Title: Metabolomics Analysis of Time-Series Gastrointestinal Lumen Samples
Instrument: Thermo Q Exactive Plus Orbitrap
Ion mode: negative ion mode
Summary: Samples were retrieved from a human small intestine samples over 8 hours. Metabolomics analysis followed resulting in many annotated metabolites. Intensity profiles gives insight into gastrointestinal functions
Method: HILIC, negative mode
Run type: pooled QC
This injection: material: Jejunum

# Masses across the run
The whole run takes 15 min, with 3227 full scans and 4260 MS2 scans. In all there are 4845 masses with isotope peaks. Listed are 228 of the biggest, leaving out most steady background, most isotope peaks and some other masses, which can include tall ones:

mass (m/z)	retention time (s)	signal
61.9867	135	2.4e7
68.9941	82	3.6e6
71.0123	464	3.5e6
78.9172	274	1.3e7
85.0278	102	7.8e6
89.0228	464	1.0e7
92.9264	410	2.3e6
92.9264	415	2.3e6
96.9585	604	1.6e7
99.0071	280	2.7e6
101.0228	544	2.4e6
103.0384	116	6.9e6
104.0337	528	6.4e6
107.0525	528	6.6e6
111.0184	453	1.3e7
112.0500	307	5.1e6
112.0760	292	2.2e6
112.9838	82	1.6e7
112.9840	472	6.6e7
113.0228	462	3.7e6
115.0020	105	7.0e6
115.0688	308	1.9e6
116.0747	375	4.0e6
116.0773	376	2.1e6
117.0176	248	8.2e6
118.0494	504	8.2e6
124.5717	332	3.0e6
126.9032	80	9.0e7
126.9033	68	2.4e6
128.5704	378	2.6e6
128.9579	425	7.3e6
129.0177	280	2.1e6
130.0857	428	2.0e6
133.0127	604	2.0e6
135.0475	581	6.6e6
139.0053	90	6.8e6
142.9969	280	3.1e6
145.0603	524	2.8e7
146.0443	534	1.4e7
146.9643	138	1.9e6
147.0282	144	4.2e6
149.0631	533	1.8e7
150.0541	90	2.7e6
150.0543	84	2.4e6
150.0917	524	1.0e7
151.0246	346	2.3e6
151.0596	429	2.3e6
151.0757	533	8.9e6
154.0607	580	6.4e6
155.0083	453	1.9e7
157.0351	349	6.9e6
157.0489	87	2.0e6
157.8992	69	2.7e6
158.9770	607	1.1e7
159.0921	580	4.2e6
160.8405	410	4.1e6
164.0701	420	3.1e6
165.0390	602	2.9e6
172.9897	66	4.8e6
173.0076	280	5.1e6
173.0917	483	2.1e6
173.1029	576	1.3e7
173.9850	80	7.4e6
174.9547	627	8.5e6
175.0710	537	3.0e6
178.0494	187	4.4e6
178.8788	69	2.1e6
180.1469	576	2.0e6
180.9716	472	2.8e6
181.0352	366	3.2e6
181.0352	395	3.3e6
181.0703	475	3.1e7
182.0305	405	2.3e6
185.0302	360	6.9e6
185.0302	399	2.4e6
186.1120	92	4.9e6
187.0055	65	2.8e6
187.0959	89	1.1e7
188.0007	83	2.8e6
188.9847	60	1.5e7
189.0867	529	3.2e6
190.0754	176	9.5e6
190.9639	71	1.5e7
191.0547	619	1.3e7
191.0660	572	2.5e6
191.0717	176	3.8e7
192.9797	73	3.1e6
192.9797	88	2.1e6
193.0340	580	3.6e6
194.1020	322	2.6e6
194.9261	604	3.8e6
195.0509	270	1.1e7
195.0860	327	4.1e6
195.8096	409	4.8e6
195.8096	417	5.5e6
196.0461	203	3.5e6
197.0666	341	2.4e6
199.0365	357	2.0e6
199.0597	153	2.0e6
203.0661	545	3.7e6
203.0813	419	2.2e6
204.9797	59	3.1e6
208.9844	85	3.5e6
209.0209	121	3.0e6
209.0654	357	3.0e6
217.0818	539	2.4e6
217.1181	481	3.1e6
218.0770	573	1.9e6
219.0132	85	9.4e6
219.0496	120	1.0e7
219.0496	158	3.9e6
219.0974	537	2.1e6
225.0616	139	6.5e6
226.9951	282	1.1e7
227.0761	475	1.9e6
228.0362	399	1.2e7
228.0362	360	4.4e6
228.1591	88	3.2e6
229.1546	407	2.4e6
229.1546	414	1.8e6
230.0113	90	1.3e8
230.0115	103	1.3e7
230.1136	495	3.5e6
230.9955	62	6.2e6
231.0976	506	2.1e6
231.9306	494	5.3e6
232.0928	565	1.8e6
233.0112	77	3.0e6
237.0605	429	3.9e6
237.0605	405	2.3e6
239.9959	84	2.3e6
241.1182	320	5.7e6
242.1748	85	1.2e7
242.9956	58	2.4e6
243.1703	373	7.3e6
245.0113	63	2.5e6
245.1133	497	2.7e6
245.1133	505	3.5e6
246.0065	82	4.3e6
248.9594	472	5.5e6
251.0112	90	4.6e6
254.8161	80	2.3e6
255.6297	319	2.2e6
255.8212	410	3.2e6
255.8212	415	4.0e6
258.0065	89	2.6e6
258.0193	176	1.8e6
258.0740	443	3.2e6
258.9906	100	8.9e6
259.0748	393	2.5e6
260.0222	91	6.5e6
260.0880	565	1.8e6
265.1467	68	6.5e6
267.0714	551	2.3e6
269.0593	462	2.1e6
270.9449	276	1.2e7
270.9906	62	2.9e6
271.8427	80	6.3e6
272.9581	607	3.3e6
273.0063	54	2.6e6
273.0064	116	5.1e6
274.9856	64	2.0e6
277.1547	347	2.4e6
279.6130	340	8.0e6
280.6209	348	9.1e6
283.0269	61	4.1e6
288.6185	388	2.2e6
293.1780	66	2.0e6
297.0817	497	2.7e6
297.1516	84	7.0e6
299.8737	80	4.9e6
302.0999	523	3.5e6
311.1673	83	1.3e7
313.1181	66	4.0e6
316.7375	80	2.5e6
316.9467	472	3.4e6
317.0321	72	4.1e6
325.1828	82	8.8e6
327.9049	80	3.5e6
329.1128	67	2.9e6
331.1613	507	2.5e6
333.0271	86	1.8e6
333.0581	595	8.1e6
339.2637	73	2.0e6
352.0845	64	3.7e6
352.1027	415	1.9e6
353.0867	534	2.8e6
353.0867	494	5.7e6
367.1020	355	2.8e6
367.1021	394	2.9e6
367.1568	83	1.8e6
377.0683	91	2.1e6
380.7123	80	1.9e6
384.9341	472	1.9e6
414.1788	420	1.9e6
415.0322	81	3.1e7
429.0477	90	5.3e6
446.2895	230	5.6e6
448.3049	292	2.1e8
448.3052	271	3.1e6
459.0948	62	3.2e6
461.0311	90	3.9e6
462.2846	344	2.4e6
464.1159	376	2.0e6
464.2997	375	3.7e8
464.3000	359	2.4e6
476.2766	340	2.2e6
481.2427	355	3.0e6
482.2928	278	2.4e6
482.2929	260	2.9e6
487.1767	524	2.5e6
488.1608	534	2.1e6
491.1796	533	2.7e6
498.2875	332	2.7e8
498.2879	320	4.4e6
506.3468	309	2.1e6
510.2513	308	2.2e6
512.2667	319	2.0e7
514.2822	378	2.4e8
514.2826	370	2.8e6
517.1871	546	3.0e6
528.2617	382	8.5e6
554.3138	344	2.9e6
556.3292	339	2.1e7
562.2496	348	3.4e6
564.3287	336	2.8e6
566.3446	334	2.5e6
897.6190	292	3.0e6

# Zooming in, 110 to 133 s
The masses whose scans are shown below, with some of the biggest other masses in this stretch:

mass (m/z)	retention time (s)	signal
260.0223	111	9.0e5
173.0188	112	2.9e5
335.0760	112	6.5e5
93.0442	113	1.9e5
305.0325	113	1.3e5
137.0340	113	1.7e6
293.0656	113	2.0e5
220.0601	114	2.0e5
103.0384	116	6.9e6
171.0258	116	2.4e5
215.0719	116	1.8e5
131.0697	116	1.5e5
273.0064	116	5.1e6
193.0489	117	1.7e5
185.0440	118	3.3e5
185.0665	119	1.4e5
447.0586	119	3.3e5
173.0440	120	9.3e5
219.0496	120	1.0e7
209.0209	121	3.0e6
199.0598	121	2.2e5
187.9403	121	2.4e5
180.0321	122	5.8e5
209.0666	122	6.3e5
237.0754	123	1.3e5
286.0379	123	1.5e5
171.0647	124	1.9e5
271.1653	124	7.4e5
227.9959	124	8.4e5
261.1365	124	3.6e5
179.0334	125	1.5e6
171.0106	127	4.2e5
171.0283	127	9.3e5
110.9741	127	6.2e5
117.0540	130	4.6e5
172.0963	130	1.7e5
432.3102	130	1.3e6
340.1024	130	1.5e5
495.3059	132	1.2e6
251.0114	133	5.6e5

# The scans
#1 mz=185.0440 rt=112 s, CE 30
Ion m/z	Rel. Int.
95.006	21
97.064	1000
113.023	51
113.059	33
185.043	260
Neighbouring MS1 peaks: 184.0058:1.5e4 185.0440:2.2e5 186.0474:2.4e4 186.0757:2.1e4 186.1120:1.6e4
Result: Likely formula C8H10O5 ([M-H]-, ion C8H9O5-). This scan alone may not settle the call. Confidence 0.79.
Assigned peaks:
- 185.043 C8H9O5- (precursor)
- 113.023 C5H5O3- (loss of C3H4O2)
- 97.064 C6H9O- (loss of C2O4)
Candidates for C8H10O5 [M-H]-, with the chance of each:
- 3-(2,6-dioxooxan-3-yl)propanoic acid, O=C(O)CCC1CCC(=O)OC1=O, p=7%
- 7-oxabicyclo[4.1.0]heptane-1,6-dicarboxylic acid, O=C(O)C12CCCCC1(C(=O)O)O2, p=3%
- other, p=90%

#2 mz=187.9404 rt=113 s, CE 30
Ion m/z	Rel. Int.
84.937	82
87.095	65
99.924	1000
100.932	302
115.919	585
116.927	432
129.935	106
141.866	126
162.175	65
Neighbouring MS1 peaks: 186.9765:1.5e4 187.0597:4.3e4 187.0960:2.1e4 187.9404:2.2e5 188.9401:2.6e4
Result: Reads as inorganic or metal-containing ion. Confidence 0.80.

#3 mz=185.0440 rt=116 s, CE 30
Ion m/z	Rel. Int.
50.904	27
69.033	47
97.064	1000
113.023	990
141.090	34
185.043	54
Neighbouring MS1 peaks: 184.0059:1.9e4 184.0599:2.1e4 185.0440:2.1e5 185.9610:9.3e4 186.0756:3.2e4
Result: Likely formula C8H10O5 ([M-H]-, ion C8H9O5-). Confidence 0.85.
Assigned peaks:
- 185.043 C8H9O5- (precursor)
- 113.023 C5H5O3- (loss of C3H4O2)
- 97.064 C6H9O- (loss of C2O4)
- 69.033 C4H5O-
Candidates for C8H10O5 [M-H]-, with the chance of each:
- 3-(2,6-dioxooxan-3-yl)propanoic acid, O=C(O)CCC1CCC(=O)OC1=O, p=16%
- other, p=84%

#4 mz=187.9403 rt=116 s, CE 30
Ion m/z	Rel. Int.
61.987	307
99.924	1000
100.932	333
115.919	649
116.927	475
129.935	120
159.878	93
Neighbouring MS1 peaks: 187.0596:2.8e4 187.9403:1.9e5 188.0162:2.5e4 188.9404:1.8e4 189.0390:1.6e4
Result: Reads as inorganic or metal-containing ion. Confidence 0.80.

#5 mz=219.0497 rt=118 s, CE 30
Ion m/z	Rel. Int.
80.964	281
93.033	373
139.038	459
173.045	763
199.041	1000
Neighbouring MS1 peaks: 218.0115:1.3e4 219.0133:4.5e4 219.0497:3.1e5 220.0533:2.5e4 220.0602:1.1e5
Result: Ion formula probably C8H11O7-. Confidence 0.67.
Assigned peaks:
- 173.045 C7H9O5- (loss of CH2O2)
- 139.038 C7H7O3- (loss of CH4O4)
- 93.033 C6H5O-

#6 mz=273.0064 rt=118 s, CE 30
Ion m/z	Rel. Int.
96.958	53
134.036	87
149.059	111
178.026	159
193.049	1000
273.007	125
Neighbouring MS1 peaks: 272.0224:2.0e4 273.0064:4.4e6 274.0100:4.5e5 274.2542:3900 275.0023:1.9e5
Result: Likely formula C10H10O7S ([M-H]-, ion C10H9O7S-). Confidence 1.00. Likely class: Cinnamic acids and derivatives.
Assigned peaks:
- 273.007 C10H9O7S- (precursor)
- 193.049 C10H9O4- (loss of SO3)
- 149.059 C9H9O2-
- 96.958 HO4S-
Candidates for C10H10O7S [M-H]-, with the chance of each:
- ferulic acid 4-sulfate, COc1cc(C=CC(=O)O)ccc1OS(=O)(=O)O, p=48%
- Isoferulic acid 3-sulfate, COc1ccc(C=CC(=O)O)cc1OS(=O)(=O)O, p=9%
- other, p=43%

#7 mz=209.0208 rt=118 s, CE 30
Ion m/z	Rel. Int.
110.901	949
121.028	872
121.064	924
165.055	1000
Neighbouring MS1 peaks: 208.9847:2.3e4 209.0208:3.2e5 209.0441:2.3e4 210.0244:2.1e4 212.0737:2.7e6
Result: Elutes with scan 5, and together they fit one molecule, C7H10O5, as [M+HCOO]- there and [M+Cl]- here. So this ion is probably C7H10ClO5-.

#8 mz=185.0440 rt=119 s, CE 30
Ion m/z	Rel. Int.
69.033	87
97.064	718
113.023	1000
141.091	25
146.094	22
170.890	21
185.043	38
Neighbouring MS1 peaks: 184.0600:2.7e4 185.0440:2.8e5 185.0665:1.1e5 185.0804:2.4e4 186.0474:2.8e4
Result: Likely formula C8H10O5 ([M-H]-, ion C8H9O5-). Confidence 0.85.
Assigned peaks:
- 185.043 C8H9O5- (precursor)
- 113.023 C5H5O3- (loss of C3H4O2)
- 97.064 C6H9O- (loss of C2O4)
- 69.033 C4H5O-
Candidates for C8H10O5 [M-H]-, with the chance of each:
- 3-(2,6-dioxooxan-3-yl)propanoic acid, O=C(O)CCC1CCC(=O)OC1=O, p=16%
- other, p=84%

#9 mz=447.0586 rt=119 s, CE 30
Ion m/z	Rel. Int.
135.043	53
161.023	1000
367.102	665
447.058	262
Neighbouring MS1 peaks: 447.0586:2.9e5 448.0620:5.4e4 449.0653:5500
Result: Likely formula C17H20O12S ([M-H]-, ion C17H19O12S-). Confidence 0.99.
Assigned peaks:
- 447.058 C17H19O12S- (precursor)
- 367.102 C17H19O9- (loss of SO3)
- 161.023 C9H5O3-
- 135.043 C8H7O2-

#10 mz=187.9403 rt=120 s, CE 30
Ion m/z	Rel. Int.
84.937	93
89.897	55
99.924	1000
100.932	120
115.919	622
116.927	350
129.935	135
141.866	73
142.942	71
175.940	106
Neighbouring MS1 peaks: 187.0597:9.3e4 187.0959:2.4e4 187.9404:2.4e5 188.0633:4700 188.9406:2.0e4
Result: Reads as inorganic or metal-containing ion. Confidence 0.80.

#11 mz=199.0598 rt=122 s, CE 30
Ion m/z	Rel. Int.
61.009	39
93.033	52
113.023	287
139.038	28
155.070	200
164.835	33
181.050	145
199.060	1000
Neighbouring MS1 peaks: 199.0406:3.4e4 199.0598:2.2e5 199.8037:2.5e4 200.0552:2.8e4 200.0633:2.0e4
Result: Likely formula C9H12O5 ([M-H]-, ion C9H11O5-). Confidence 0.83.
Assigned peaks:
- 199.060 C9H11O5- (precursor)
- 181.050 C9H9O4- (loss of H2O)
- 155.070 C8H11O3- (loss of CO2)
- 139.038 C7H7O3- (loss of C2H4O2)
- 113.023 C5H5O3- (loss of C4H6O2)
- 93.033 C6H5O-

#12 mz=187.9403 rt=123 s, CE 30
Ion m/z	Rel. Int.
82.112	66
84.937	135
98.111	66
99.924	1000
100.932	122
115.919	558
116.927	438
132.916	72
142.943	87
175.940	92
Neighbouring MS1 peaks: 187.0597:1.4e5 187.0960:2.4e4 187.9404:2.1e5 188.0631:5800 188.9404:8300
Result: Reads as inorganic or metal-containing ion. Confidence 0.80.

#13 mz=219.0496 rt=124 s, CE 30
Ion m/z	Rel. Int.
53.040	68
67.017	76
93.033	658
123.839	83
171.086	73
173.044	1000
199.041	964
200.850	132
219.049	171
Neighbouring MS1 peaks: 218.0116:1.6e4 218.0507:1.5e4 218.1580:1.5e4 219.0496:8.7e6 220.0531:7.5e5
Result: Ion formula probably C8H11O7-. Confidence 0.60.
Assigned peaks:
- 219.049 C8H11O7- (precursor)
- 173.044 C7H9O5- (loss of CH2O2)
- 93.033 C6H5O-
- 67.017 C4H3O-
- 53.040 C4H5-

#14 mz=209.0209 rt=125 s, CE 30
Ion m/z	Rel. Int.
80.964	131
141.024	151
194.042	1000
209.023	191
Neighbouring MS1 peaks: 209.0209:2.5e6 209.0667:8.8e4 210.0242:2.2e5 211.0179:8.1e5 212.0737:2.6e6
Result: Elutes with scan 5, and the two masses fit one molecule, C7H10O5, as [M+HCOO]- there and [M+Cl]- here. The ion is then C7H10ClO5-.

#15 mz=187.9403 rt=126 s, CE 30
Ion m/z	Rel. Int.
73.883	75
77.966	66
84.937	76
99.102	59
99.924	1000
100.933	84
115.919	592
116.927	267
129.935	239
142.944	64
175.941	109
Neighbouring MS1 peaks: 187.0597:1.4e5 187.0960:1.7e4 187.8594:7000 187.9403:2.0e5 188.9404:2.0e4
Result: Reads as inorganic or metal-containing ion. Confidence 0.80.

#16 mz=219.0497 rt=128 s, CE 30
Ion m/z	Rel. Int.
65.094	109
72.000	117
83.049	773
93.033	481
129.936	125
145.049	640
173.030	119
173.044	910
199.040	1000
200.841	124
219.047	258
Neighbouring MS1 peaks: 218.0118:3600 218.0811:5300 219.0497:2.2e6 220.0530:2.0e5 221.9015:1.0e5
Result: Ion formula probably C8H11O7-. Confidence 0.64.
Assigned peaks:
- 219.047 C8H11O7- (precursor)
- 173.044 C7H9O5- (loss of CH2O2)
- 145.049 C6H9O4- (loss of C2H2O3)
- 93.033 C6H5O-
- 83.049 C5H7O-

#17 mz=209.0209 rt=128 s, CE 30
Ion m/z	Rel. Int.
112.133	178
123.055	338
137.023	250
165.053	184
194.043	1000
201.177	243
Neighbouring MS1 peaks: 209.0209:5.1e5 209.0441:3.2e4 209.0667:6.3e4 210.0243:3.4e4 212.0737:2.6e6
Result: Appears at about the same time as scan 5, and together they fit one molecule, C7H10O5, as [M+HCOO]- there and [M+Cl]- here. The ion is then C7H10ClO5-.

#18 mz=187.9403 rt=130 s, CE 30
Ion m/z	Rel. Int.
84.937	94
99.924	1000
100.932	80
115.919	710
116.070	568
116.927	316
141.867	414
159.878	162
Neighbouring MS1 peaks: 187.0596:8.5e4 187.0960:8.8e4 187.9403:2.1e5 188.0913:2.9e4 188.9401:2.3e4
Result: Reads as inorganic or metal-containing ion. Confidence 0.80.

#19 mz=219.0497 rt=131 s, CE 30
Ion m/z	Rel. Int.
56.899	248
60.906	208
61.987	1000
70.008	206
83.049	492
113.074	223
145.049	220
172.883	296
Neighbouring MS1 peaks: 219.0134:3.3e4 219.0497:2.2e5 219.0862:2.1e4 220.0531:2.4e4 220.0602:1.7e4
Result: Ion formula probably C8H11O7-. This scan alone may not settle the call. Some main peaks are unassigned, so the spectrum may be mixed.

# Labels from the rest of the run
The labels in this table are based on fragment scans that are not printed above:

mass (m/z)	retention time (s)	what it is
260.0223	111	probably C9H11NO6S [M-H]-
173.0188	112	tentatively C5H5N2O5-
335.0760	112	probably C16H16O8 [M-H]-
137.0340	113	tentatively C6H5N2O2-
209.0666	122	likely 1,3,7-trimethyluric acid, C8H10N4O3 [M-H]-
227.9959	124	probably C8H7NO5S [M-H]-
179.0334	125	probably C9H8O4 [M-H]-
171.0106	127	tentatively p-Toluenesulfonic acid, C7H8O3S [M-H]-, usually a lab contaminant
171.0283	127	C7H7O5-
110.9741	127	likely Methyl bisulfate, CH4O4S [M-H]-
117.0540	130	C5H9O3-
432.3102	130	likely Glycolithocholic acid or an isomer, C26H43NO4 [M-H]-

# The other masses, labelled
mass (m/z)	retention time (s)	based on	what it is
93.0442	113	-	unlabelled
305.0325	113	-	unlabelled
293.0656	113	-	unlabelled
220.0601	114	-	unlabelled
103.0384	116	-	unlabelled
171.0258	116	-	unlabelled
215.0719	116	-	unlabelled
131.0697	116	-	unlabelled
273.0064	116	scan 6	probably C10H10O7S [M-H]-
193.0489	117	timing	probably an in-source fragment of the molecule that gives 273.0064 (C10H10O7S)
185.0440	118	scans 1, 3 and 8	probably C8H10O5 [M-H]-
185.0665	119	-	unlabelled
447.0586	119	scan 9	probably C17H20O12S [M-H]-
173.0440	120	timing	probably [M-H]- of the molecule that gives 219.0496 (tentatively C7H10O5)
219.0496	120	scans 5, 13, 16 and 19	tentatively C8H11O7-, which with 173.0440 and 209.0209 fits [M+HCOO]- of C7H10O5
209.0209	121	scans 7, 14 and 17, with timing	probably [M+Cl]- of the molecule that gives 219.0496 (tentatively C7H10O5)
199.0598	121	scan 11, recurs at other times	probably C9H12O5 [M-H]- (perhaps background, or a peak's tail)
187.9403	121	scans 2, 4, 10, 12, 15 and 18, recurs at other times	probably an inorganic or metal-containing ion (perhaps background, or a peak's tail)
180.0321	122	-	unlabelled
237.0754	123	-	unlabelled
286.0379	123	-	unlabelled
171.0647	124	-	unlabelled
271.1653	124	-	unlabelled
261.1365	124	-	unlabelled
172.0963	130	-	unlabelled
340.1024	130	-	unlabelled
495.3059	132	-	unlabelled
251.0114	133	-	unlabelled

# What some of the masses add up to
- At 116 s, 2 masses probably come from one molecule, C10H10O7S: 273.0064 [M-H]- and 193.0489 fragment.
- At 120 s, 3 masses probably come from one molecule, C7H10O5: 219.0496 [M+HCOO]-, 173.0440 [M-H]- and 209.0209 [M+Cl]-.